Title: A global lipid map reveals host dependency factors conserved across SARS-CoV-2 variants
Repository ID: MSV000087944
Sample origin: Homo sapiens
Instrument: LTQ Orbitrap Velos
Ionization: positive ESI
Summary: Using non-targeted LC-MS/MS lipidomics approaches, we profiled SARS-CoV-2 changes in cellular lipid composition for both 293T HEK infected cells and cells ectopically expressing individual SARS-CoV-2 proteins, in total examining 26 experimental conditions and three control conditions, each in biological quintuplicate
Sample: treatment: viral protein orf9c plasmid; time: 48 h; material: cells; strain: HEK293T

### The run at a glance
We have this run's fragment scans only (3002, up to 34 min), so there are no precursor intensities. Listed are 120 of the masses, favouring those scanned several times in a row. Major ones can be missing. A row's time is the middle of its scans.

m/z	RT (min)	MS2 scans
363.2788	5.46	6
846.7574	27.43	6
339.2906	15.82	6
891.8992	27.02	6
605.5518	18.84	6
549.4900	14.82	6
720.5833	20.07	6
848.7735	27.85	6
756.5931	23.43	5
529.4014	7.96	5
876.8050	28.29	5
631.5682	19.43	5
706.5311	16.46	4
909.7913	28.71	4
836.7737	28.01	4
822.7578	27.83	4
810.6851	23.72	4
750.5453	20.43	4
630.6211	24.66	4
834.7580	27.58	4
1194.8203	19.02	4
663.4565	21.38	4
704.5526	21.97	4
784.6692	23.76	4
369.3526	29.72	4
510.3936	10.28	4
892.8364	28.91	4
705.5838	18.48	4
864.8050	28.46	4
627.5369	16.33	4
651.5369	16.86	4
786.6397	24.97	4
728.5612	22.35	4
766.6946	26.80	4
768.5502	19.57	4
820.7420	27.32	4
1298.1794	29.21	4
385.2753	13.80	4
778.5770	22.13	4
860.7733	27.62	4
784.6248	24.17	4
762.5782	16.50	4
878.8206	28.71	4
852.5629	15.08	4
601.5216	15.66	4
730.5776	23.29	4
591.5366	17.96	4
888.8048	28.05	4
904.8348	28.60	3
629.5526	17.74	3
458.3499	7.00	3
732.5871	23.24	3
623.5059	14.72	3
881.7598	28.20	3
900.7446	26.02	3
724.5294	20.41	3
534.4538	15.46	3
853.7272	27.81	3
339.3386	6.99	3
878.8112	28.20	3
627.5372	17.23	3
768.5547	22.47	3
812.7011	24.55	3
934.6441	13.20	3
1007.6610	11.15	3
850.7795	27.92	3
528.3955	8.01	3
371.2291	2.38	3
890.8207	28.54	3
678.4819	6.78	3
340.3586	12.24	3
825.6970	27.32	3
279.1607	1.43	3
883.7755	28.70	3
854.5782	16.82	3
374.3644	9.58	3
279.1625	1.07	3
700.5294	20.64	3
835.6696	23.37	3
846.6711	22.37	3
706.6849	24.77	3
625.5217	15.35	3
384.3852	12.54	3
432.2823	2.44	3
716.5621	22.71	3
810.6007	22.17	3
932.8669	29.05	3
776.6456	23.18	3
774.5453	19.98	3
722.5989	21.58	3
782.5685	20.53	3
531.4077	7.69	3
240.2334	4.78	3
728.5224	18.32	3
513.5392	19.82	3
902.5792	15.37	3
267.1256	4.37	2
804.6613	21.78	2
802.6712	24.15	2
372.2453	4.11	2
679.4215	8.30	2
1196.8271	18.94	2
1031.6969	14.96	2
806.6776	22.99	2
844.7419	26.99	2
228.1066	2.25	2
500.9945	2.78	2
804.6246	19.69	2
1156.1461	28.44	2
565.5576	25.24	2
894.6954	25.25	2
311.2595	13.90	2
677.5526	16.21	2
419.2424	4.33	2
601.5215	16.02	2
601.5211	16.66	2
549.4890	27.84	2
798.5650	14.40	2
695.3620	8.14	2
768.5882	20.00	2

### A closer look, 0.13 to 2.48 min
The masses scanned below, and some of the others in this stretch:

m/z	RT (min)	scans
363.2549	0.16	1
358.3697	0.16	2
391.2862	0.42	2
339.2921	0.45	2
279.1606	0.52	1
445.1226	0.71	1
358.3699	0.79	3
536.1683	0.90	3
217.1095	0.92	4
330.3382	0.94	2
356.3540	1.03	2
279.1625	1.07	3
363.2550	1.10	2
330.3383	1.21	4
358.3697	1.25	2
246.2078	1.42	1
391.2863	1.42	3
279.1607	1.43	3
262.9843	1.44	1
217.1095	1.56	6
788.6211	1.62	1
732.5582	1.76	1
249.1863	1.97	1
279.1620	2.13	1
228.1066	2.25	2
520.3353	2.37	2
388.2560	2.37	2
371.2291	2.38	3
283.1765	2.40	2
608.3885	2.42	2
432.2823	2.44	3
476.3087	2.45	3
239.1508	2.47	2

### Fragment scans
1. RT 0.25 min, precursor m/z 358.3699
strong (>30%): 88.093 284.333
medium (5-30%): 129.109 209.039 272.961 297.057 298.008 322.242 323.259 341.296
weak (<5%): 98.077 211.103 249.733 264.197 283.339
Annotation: Composition C22H48NO2+; not identified further.
Annotated peaks:
- 284.333 C19H42N+ (C3H6O2 lost)

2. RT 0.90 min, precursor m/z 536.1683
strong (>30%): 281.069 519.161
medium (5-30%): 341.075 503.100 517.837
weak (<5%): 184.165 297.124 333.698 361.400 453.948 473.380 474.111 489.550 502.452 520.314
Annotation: Likely siloxane background ion. A better scan would help confirm this.

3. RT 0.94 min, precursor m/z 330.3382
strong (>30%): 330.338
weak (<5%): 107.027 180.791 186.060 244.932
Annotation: Best ion formula, uncertain: C20H44NO2+.

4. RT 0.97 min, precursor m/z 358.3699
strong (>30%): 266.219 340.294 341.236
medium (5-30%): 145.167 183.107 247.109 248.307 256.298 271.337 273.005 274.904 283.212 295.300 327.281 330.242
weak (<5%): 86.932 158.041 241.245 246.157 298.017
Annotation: Composition C22H48NO2+; not identified further. A better scan would help confirm this. Much of the strong signal is not assigned to this ion.

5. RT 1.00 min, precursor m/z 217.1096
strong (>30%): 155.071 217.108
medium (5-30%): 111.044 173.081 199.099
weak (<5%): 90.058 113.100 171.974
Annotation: Losses from the precursor: H2O to 199.099. By mass alone: 155.071 C8H11O3+. No confident formula. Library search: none.

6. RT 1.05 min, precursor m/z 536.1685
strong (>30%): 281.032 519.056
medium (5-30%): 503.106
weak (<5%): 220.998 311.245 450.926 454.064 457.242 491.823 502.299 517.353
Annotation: Likely siloxane background ion. A better scan would help confirm this.

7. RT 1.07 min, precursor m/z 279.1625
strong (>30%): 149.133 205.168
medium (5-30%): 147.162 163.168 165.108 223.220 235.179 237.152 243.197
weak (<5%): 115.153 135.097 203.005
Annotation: Losses from the precursor: C2H2O to 237.152. By mass alone: 149.133 C11H17+. No confident formula. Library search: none.

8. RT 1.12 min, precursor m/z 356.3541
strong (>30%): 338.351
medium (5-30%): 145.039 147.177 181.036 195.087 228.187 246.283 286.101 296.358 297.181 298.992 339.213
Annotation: Best ion formula, uncertain: C22H46NO2+. Much of the strong signal is not assigned to this ion.

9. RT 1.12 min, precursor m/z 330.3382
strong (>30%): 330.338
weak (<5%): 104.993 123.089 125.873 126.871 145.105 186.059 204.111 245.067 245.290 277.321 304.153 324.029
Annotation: Best ion formula, uncertain: C20H44NO2+. A better scan would help confirm this.

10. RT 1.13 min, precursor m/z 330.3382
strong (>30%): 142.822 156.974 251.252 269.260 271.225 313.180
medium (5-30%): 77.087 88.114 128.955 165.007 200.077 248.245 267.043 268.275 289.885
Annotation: Best ion formula, uncertain: C20H44NO2+. Much of the strong signal is not assigned to this ion.

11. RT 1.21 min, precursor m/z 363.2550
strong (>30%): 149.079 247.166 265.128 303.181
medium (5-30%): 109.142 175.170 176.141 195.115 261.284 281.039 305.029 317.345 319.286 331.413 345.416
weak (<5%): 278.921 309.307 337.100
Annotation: Best ion formula, uncertain: C22H35O4+. A better scan would help confirm this. Much of the strong signal is not assigned to this ion.

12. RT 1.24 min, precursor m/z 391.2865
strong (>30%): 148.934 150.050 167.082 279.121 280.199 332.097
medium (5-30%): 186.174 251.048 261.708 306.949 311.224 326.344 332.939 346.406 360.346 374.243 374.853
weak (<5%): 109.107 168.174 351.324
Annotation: Best ion formula, uncertain: C24H39O4+. A better scan would help confirm this. Much of the strong signal is not assigned to this ion.

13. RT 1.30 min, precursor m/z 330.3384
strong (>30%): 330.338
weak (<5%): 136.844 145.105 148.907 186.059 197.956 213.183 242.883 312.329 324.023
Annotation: Best ion formula, uncertain: C20H44NO2+. A better scan would help confirm this.

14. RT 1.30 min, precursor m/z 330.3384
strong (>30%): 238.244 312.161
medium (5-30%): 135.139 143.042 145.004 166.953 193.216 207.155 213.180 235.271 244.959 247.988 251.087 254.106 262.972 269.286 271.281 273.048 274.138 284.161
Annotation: Best ion formula, uncertain: C20H44NO2+. Much of the strong signal is not assigned to this ion.

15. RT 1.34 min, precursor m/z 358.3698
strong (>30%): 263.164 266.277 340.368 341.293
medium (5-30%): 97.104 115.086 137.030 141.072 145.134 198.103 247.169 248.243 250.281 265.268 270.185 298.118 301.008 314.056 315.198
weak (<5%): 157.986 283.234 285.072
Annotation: Best ion formula, uncertain: C22H48NO2+. A better scan would help confirm this. Much of the strong signal is not assigned to this ion.

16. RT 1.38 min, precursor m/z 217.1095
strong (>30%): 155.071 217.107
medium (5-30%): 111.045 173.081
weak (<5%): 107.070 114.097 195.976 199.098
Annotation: By mass alone: 155.071 C8H11O3+, 111.045 C6H7O2+. No confident formula. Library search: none.

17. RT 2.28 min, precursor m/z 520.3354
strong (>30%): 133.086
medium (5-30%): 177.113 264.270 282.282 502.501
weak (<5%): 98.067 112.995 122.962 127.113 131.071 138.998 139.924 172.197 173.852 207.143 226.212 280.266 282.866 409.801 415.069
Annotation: Composition C22H50NO12+; not identified further. Class: Organooxygen compounds.
Annotated peaks:
- 264.270 C18H34N+
- 177.113 C8H17O4+
- 133.086 C6H13O3+
- 131.071 C6H11O3+

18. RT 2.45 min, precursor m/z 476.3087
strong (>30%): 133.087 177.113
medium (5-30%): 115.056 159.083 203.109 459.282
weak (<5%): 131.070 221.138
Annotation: decaethylene glycol, OCCOCCOCCOCCOCCOCCOCCOCCOCCOCCO; C20H42O11, [M+NH4]+. No standard was run. Class: Organooxygen compounds.
Annotated peaks:
- 459.282 C20H43O11+ (NH3 lost)
- 177.113 C8H17O4+ from *CCOCCOCCOCCO
- 133.087 C6H13O3+ from *CCOCCOCCO
Structure candidates for C20H42O11 [M+NH4]+, most likely first:
- decaethylene glycol, OCCOCCOCCOCCOCCOCCOCCOCCOCCOCCO: 0.91
- something else: 0.09

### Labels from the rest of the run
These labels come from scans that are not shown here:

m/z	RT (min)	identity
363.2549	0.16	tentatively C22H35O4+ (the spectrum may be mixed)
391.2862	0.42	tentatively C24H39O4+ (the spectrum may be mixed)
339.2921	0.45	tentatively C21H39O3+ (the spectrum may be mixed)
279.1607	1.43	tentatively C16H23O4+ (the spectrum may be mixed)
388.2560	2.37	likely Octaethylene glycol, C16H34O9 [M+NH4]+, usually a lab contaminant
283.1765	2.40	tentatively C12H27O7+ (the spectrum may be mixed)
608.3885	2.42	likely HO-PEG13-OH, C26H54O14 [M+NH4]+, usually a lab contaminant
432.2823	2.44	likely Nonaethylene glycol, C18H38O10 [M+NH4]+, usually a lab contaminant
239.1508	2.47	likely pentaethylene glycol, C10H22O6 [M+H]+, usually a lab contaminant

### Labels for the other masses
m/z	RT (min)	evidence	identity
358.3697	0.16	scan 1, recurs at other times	C22H48NO2+ (perhaps background, or a peak's tail)
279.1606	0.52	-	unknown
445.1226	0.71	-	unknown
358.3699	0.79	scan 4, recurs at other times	probably C22H48NO2+ (the spectrum may be mixed) (perhaps background, or a peak's tail)
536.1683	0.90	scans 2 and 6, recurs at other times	probably a siloxane background ion (perhaps background, or a peak's tail)
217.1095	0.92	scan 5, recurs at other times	unknown (perhaps background, or a peak's tail)
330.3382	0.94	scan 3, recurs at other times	tentatively C20H44NO2+ (perhaps background, or a peak's tail)
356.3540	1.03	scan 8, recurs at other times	tentatively C22H46NO2+ (the spectrum may be mixed) (perhaps background, or a peak's tail)
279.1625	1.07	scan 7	unknown
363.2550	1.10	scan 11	tentatively C22H35O4+ (the spectrum may be mixed)
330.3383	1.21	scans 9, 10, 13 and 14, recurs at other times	tentatively C20H44NO2+ (perhaps background, or a peak's tail)
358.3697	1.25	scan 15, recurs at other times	tentatively C22H48NO2+ (the spectrum may be mixed) (perhaps background, or a peak's tail)
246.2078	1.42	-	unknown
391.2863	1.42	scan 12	tentatively C24H39O4+ (the spectrum may be mixed)
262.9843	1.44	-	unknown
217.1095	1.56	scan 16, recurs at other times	unknown (perhaps background, or a peak's tail)
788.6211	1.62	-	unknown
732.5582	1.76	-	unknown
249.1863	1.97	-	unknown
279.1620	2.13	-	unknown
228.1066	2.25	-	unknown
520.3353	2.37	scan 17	C22H50NO12+
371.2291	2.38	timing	probably [M+H]+ of the molecule that gives 388.2560 (likely Octaethylene glycol), usually a lab contaminant
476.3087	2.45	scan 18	decaethylene glycol, C20H42O11 [M+NH4]+, usually a lab contaminant

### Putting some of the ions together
- At 2.37 min, 2 masses probably come from one molecule, likely Octaethylene glycol (C16H34O9), usually a lab contaminant: 388.2560 [M+NH4]+ and 371.2291 [M+H]+.